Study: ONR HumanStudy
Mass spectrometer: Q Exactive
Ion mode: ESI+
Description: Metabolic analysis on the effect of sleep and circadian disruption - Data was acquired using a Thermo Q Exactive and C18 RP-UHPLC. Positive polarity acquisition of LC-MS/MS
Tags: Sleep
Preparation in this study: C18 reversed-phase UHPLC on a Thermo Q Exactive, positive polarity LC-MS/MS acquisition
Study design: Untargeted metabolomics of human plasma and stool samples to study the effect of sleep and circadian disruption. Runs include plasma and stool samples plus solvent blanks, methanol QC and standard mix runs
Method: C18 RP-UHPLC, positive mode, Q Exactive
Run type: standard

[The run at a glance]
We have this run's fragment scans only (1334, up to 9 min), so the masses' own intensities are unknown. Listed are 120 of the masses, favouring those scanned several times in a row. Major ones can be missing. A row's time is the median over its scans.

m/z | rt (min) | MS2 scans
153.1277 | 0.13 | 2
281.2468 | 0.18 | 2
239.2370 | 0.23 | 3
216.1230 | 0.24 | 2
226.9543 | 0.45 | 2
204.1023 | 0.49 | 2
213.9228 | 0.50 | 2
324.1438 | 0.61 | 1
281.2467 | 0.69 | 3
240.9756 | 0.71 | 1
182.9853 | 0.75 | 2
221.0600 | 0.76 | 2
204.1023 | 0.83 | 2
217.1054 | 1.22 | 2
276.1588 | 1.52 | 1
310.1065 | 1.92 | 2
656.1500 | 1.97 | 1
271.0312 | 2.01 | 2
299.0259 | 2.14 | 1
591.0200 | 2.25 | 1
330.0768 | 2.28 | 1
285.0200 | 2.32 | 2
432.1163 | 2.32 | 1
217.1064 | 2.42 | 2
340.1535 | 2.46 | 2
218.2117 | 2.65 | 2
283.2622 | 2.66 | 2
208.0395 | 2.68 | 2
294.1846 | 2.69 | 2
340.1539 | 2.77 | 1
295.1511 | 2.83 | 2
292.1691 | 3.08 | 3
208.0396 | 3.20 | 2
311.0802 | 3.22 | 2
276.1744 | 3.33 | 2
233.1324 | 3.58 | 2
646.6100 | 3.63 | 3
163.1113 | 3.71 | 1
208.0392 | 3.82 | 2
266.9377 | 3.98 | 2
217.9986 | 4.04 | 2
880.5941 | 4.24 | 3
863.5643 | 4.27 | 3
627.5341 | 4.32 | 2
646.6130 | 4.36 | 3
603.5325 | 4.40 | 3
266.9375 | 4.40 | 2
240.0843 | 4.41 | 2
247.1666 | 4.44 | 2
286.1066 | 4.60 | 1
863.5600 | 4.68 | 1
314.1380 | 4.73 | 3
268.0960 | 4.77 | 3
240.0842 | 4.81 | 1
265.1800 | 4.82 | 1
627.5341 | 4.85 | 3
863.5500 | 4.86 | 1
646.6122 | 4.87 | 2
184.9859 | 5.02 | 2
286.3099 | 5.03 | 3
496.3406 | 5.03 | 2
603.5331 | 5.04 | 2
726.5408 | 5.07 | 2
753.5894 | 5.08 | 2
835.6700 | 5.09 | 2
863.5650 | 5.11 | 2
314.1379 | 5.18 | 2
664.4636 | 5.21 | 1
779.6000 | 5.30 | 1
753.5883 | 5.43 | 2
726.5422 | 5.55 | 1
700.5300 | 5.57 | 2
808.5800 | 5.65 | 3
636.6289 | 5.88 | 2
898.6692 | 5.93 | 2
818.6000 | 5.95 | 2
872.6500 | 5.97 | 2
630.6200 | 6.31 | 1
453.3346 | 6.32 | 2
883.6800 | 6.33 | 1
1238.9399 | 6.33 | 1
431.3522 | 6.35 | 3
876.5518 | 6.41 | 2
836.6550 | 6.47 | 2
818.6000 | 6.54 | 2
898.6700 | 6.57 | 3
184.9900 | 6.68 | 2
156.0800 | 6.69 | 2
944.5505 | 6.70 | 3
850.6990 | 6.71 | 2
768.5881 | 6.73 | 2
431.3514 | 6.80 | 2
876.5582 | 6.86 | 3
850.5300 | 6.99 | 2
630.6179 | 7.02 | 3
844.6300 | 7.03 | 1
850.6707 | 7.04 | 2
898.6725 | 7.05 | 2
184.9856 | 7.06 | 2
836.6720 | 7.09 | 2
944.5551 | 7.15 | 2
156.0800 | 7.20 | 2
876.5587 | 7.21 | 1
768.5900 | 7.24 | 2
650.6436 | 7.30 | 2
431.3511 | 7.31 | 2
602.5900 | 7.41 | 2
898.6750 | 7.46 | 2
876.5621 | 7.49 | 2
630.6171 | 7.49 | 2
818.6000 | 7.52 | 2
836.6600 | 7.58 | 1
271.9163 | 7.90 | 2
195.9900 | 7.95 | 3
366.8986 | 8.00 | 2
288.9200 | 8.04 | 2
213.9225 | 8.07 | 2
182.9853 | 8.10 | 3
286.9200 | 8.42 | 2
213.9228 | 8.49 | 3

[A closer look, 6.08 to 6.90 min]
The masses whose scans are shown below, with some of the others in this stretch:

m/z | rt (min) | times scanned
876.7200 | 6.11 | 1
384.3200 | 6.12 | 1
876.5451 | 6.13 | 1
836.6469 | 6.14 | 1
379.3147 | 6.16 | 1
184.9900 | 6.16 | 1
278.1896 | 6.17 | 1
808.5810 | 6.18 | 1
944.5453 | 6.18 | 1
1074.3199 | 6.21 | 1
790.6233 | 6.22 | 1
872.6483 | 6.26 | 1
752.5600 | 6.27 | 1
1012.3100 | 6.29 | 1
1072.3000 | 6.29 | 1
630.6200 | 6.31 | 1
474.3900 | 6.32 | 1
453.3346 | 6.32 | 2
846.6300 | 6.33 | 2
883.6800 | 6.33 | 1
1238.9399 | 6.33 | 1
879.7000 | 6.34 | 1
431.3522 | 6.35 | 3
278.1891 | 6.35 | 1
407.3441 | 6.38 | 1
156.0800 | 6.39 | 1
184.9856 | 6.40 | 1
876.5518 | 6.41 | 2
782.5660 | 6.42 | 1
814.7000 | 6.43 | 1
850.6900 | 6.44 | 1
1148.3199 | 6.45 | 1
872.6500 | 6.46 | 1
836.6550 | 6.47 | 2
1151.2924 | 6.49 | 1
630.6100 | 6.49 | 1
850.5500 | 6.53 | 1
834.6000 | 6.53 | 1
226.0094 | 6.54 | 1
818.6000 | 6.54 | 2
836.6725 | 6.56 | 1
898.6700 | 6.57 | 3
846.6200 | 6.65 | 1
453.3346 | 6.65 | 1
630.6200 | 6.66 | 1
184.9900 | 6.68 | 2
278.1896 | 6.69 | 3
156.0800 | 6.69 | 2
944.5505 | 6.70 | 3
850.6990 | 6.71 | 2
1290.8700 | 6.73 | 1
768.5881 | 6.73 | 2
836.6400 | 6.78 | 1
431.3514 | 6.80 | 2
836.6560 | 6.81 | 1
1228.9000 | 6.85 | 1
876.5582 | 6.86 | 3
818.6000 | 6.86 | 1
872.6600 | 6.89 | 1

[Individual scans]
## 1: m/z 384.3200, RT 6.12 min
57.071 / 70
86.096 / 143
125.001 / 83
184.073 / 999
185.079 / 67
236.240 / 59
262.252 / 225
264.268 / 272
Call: Small ions: 86.096 C5H12N+, 57.071 C4H9+.

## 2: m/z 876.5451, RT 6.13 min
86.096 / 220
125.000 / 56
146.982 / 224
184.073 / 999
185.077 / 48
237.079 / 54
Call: Tentative composition C50H80NNaO8P+. This ion alone may not settle the call. Estimated probability 0.81.
Peaks:
146.982 = C2H5NaO4P+
86.096 = C5H12N+

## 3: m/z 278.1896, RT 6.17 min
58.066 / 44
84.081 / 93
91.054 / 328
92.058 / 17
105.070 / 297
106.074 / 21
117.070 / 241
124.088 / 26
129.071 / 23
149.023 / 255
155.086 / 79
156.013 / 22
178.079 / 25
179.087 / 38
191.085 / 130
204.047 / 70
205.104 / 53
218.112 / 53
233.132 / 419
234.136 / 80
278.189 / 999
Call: The ion is C20H24N+. Estimated probability 1.00. Class: Dibenzocycloheptenes.
Peaks:
278.189 = C20H24N+ precursor
233.132 = C18H17+ loss of C2H7N
191.085 = C15H11+ loss of C5H13N
179.087 = C14H11+ loss of C6H13N
155.086 = C12H11+
129.071 = C10H9+
117.070 = C9H9+
105.070 = C8H9+
91.054 = C7H7+
84.081 = C5H10N+
58.066 = C3H8N+

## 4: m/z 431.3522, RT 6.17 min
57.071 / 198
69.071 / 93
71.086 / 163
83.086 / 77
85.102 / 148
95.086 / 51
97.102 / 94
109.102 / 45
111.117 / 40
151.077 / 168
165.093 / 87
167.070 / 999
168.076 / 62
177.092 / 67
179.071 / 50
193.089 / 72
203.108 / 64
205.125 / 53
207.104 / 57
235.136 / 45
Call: Ion C28H47O3+, likely [M+H]+ of C28H46O3; structure open. Estimated probability 0.74.
Structure candidates for C28H46O3 [M+H]+, most likely first:
CC(=CCC1=C(O)C(C)=C(C)C(=O)C1=O)CCCC(C)CCCC(C)CCCC(C)C (0.25)
CC1=C(C)C2=C(CCC(C)(CCCC(C)CCCC(C)CCCC(C)C)O2)C(=O)C1=O (0.19)
2-hexadecyl-2,7,8-trimethyl-3,4-dihydrochromene-5,6-dione, CCCCCCCCCCCCCCCCC1(C)CCC2=C(O1)C(C)=C(C)C(=O)C2=O (0.03)
something else (0.53)
Peaks:
203.108 = C13H15O2+
179.071 = C10H11O3+
177.092 = C11H13O2+
167.070 = C9H11O3+
165.093 = C10H13O2+
111.117 = C8H15+
109.102 = C8H13+
97.102 = C7H13+
95.086 = C7H11+
85.102 = C6H13+
83.086 = C6H11+
71.086 = C5H11+
69.071 = C5H9+
57.071 = C4H9+

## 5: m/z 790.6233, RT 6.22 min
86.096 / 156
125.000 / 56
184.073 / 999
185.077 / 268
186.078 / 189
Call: The ion is C44H89NO8P+. Estimated probability 1.00. Class: Glycerophospholipids.
Peaks:
184.073 = C5H15NO4P+
125.000 = C2H6O4P+
86.096 = C5H12N+

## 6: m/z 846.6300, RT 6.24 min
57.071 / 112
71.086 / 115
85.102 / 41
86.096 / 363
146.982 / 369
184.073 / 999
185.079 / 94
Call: Small ions: 86.096 C5H12N+, 71.086 C5H11+, 57.071 C4H9+.

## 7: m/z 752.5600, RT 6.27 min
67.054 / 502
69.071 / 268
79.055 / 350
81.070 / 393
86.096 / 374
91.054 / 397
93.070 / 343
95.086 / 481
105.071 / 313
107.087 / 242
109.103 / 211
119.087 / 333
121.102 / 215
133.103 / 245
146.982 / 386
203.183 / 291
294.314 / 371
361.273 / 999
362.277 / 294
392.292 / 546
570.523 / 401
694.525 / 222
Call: The ion is C43H79NO7P+. Estimated probability 0.99. Class: Glycerophospholipids.
Peaks:
570.523 = C38H68NO2+
361.273 = C23H37O3+
294.314 = C20H40N+
121.102 = C9H13+
119.087 = C9H11+
109.103 = C8H13+
107.087 = C8H11+
105.071 = C8H9+
95.086 = C7H11+
93.070 = C7H9+
91.054 = C7H7+
86.096 = C5H12N+
81.070 = C6H9+
79.055 = C6H7+
69.071 = C5H9+
67.054 = C5H7+

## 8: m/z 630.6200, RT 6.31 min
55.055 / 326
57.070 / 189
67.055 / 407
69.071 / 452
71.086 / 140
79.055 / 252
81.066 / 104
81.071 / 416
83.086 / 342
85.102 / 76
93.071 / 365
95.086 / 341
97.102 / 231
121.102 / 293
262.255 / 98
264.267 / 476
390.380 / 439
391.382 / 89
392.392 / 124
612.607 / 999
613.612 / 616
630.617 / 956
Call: Fragments are those of a ceramide. Mass fits Cer 18:1;O2/24:1, C42H81NO3, as [M+H-H2O]+.
Peaks:
630.617 = C42H80NO2+ precursor
612.607 = C42H78NO+ loss of H2O
392.392 = C26H50NO+
264.267 = C18H34N+
262.255 = C18H32N+
121.102 = C9H13+
97.102 = C7H13+
95.086 = C7H11+
93.071 = C7H9+
85.102 = C6H13+
83.086 = C6H11+
81.071 = C6H9+
79.055 = C6H7+
71.086 = C5H11+
69.071 = C5H9+
67.055 = C5H7+
57.070 = C4H9+
55.055 = C4H7+

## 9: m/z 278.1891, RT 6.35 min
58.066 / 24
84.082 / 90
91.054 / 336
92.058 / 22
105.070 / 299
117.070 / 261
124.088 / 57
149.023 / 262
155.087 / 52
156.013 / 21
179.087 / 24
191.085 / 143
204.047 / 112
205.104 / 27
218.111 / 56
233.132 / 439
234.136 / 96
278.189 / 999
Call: The ion is C20H24N+. Estimated probability 1.00.
Peaks:
278.189 = C20H24N+ precursor
233.132 = C18H17+ loss of C2H7N
191.085 = C15H11+ loss of C5H13N
179.087 = C14H11+ loss of C6H13N
117.070 = C9H9+
105.070 = C8H9+
91.054 = C7H7+
84.082 = C5H10N+
58.066 = C3H8N+

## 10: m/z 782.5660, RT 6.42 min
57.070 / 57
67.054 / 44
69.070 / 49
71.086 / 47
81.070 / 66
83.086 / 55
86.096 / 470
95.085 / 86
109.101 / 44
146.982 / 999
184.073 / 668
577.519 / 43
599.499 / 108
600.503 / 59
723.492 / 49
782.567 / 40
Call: Ion C42H82NNaO8P+, likely [M+Na]+ of C42H82NO8P; structure open. Estimated probability 0.74. Class: Glycerophospholipids.
Peaks:
782.567 = C42H82NNaO8P+ precursor
723.492 = C39H73NaO8P+ loss of C3H9N
146.982 = C2H5NaO4P+
109.101 = C8H13+
95.085 = C7H11+
86.096 = C5H12N+
83.086 = C6H11+
81.070 = C6H9+
71.086 = C5H11+
69.070 = C5H9+
67.054 = C5H7+
57.070 = C4H9+

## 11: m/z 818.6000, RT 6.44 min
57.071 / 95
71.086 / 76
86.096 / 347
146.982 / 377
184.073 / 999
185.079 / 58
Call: Tentatively the lipid PC 36:2;O2 (C44H84NO10P, [M+H]+). Estimated probability 0.62.
Peaks:
184.073 = C5H15NO4P+
86.096 = C5H12N+
71.086 = C5H11+
57.071 = C4H9+

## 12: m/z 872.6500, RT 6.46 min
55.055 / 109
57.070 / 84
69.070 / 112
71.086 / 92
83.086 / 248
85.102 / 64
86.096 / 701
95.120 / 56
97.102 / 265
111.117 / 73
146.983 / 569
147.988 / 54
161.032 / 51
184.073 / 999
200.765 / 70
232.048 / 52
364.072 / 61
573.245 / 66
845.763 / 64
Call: Tentative composition C50H92NNaO7P+. This ion alone may not settle the call. Estimated probability 0.59.
Peaks:
146.983 = C4H4O4P+
111.117 = C8H15+
97.102 = C7H13+
86.096 = C5H12N+
85.102 = C6H13+
83.086 = C6H11+
71.086 = C5H11+
69.070 = C5H9+
57.070 = C4H9+
55.055 = C4H7+

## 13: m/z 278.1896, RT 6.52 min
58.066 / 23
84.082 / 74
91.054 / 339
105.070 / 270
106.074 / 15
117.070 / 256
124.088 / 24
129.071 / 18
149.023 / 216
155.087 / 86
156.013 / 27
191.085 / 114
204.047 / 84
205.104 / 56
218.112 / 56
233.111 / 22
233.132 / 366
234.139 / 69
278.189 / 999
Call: The ion is C20H24N+. Estimated probability 1.00.
Peaks:
278.189 = C20H24N+ precursor
233.132 = C18H17+ loss of C2H7N
191.085 = C15H11+ loss of C5H13N
129.071 = C10H9+
117.070 = C9H9+
105.070 = C8H9+
91.054 = C7H7+
84.082 = C5H10N+
58.066 = C3H8N+

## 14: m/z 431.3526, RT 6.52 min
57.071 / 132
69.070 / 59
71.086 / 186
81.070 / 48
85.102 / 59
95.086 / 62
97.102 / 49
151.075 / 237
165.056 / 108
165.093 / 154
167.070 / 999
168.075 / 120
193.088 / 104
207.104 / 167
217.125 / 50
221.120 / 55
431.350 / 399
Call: Ion C28H47O3+, likely [M+H]+ of C28H46O3; structure open. Estimated probability 0.75.
Structure candidates for C28H46O3 [M+H]+, most likely first:
CC(=CCC1=C(O)C(C)=C(C)C(=O)C1=O)CCCC(C)CCCC(C)CCCC(C)C (0.25)
CC1=C(C)C2=C(CCC(C)(CCCC(C)CCCC(C)CCCC(C)C)O2)C(=O)C1=O (0.19)
2-hexadecyl-2,7,8-trimethyl-3,4-dihydrochromene-5,6-dione, CCCCCCCCCCCCCCCCC1(C)CCC2=C(O1)C(C)=C(C)C(=O)C2=O (0.03)
something else (0.53)
Peaks:
431.350 = C28H47O3+ precursor
167.070 = C9H11O3+
165.056 = C9H9O3+
151.075 = C9H11O2+
97.102 = C7H13+
95.086 = C7H11+
85.102 = C6H13+
81.070 = C6H9+
71.086 = C5H11+
69.070 = C5H9+
57.071 = C4H9+

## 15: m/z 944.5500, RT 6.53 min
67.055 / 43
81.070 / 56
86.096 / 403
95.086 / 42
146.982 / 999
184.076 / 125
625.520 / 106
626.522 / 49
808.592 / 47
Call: Small ions: 86.096 C5H12N+, 81.070 C6H9+.

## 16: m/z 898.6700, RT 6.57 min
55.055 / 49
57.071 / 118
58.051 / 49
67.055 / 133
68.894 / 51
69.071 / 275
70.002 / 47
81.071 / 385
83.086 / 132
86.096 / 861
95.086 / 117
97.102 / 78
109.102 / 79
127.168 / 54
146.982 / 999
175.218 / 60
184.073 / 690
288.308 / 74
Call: Probably PC O-44:6, C52H94NO7P, as [M+Na]+. This ion alone may not settle the call. Estimated probability 0.71.
Peaks:
146.982 = C2H5NaO4P+
109.102 = C8H13+
97.102 = C7H13+
95.086 = C7H11+
86.096 = C5H12N+
83.086 = C6H11+
81.071 = C6H9+
69.071 = C5H9+
67.055 = C5H7+
57.071 = C4H9+
55.055 = C4H7+

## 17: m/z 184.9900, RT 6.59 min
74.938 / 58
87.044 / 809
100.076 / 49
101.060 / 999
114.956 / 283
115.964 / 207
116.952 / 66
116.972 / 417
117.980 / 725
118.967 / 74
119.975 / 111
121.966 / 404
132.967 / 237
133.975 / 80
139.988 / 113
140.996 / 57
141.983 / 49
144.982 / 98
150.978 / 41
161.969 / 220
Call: Reads as inorganic or metal-containing ion. Estimated probability 0.80.

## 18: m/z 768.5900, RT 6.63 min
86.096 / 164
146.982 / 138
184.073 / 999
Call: The ion is C44H83NO7P+. Estimated probability 0.96.
Peaks:
184.073 = C5H15NO4P+
86.096 = C5H12N+

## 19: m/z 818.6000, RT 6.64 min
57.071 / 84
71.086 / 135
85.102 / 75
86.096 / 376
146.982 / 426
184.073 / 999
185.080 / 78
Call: Tentatively the lipid PC 36:2;O2 (C44H84NO10P, [M+H]+). Estimated probability 0.61.
Peaks:
185.080 = C9H13O4+
184.073 = C5H15NO4P+
86.096 = C5H12N+
85.102 = C6H13+
71.086 = C5H11+
57.071 = C4H9+

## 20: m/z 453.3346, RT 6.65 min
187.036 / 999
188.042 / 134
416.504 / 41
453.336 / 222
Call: Tentative composition C30H45O3+. This scan alone may not settle the call. Much of the strong signal is not assigned to this ion.

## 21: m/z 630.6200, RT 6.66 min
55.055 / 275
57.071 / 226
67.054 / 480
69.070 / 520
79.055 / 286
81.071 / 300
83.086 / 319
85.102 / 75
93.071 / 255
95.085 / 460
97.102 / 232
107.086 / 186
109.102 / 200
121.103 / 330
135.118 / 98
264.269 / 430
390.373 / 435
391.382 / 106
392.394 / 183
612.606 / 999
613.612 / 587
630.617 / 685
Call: Lipid: Cer 18:1;O2/24:1 (C42H81NO3, [M+H-H2O]+).
Peaks:
630.617 = C42H80NO2+ precursor
612.606 = C42H78NO+ loss of H2O
390.373 = C26H48NO+
264.269 = C18H34N+
135.118 = C10H15+
121.103 = C9H13+
109.102 = C8H13+
107.086 = C8H11+
97.102 = C7H13+
95.085 = C7H11+
93.071 = C7H9+
85.102 = C6H13+
83.086 = C6H11+
81.071 = C6H9+
79.055 = C6H7+
69.070 = C5H9+
67.054 = C5H7+
57.071 = C4H9+
55.055 = C4H7+

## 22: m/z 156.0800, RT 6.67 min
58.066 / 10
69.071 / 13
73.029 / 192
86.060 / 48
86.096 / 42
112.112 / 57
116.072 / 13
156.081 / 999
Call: No confident match or formula.

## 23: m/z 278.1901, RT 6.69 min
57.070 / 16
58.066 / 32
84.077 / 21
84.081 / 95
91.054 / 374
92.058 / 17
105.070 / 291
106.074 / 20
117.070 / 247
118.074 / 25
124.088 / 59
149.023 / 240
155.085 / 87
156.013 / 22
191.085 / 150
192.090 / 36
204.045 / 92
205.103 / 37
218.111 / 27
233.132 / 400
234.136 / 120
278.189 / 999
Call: The ion is C20H24N+. Estimated probability 1.00. Class: Dibenzocycloheptenes.
Peaks:
278.189 = C20H24N+ precursor
233.132 = C18H17+ loss of C2H7N
205.103 = C16H13+ loss of C4H11N
191.085 = C15H11+ loss of C5H13N
155.085 = C12H11+
117.070 = C9H9+
105.070 = C8H9+
91.054 = C7H7+
84.081 = C5H10N+
58.066 = C3H8N+
57.070 = C4H9+

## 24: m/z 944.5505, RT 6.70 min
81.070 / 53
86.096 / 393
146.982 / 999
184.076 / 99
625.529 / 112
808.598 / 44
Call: Small ions: 86.096 C5H12N+, 81.070 C6H9+.

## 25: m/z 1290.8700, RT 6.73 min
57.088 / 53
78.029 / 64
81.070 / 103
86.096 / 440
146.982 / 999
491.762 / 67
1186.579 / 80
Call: Small ions: 86.096 C5H12N+, 81.070 C6H9+. Possible markers: 86.096 (leucine or isoleucine immonium).

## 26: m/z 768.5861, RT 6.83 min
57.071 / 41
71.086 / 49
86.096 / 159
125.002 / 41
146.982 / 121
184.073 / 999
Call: The ion is C44H83NO7P+. Estimated probability 0.96. Class: Glycerophospholipids.
Peaks:
184.073 = C5H15NO4P+
86.096 = C5H12N+
71.086 = C5H11+
57.071 = C4H9+

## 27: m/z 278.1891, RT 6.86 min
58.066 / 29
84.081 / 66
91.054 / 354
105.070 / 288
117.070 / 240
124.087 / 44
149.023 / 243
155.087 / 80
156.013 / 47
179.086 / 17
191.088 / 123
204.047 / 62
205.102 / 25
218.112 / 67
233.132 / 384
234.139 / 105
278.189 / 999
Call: The ion is C20H24N+. Estimated probability 1.00. Class: Dibenzocycloheptenes.
Peaks:
278.189 = C20H24N+ precursor
233.132 = C18H17+ loss of C2H7N
205.102 = C16H13+ loss of C4H11N
179.086 = C14H11+ loss of C6H13N
117.070 = C9H9+
105.070 = C8H9+
91.054 = C7H7+
84.081 = C5H10N+
58.066 = C3H8N+

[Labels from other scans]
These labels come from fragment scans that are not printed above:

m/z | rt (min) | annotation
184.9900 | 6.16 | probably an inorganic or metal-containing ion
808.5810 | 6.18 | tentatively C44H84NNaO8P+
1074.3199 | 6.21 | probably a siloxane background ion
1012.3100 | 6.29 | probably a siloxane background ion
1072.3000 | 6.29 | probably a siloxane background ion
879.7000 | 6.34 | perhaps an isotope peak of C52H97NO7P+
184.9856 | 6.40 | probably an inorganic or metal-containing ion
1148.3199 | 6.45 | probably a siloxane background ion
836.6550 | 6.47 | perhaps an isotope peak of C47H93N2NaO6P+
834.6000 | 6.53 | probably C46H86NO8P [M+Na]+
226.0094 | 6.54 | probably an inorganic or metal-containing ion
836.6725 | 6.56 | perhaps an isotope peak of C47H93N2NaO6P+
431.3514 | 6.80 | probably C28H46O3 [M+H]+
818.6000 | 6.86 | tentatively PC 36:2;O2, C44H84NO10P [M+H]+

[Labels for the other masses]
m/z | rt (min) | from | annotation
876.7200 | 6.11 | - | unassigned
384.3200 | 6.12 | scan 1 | unassigned
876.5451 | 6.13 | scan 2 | tentatively C50H80NNaO8P+
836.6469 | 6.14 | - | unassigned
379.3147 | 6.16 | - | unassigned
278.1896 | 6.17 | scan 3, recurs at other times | C20H24N+ (perhaps background, or a peak's tail)
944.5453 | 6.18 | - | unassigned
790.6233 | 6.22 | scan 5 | C44H89NO8P+
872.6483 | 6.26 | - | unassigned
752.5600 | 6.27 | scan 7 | C43H79NO7P+
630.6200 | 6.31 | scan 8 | Cer 18:1;O2/24:1, C42H81NO3 [M+H-H2O]+
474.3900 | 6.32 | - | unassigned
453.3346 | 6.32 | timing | probably [M+Na]+ of the molecule that gives 431.3522 (C28H46O3)
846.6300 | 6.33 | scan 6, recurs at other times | unassigned (perhaps background, or a peak's tail)
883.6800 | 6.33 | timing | probably [2M+Na]+ of the molecule that gives 431.3522 (C28H46O3)
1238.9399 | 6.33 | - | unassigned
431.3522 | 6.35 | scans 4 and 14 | probably C28H46O3 [M+H]+
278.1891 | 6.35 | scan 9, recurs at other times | C20H24N+ (perhaps background, or a peak's tail)
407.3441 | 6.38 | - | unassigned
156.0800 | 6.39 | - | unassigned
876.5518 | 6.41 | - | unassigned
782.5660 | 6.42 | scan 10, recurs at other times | probably C42H82NO8P [M+Na]+ (perhaps background, or a peak's tail)
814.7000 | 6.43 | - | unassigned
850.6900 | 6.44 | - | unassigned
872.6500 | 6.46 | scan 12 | tentatively C50H92NNaO7P+
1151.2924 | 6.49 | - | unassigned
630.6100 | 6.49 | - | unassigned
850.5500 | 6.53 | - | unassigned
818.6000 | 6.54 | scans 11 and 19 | tentatively PC 36:2;O2, C44H84NO10P [M+H]+
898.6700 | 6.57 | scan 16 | likely PC O-44:6, C52H94NO7P [M+Na]+
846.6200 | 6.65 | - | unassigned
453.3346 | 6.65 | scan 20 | tentatively C30H45O3+ (the spectrum may be mixed)
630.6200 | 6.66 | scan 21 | Cer 18:1;O2/24:1, C42H81NO3 [M+H-H2O]+
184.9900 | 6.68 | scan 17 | probably an inorganic or metal-containing ion
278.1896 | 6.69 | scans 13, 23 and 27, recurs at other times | C20H24N+ (perhaps background, or a peak's tail)
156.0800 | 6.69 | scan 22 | unassigned
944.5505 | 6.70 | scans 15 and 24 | unassigned
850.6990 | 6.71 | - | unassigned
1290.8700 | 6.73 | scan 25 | unassigned
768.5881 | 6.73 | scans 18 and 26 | C44H83NO7P+
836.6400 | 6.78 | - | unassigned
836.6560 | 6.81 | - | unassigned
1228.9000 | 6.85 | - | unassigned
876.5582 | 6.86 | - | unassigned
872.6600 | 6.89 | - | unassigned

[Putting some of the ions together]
- At 6.35 min, 3 masses probably come from one molecule, C28H46O3: 431.3522 [M+H]+, 453.3346 [M+Na]+ and 883.6800 [2M+Na]+.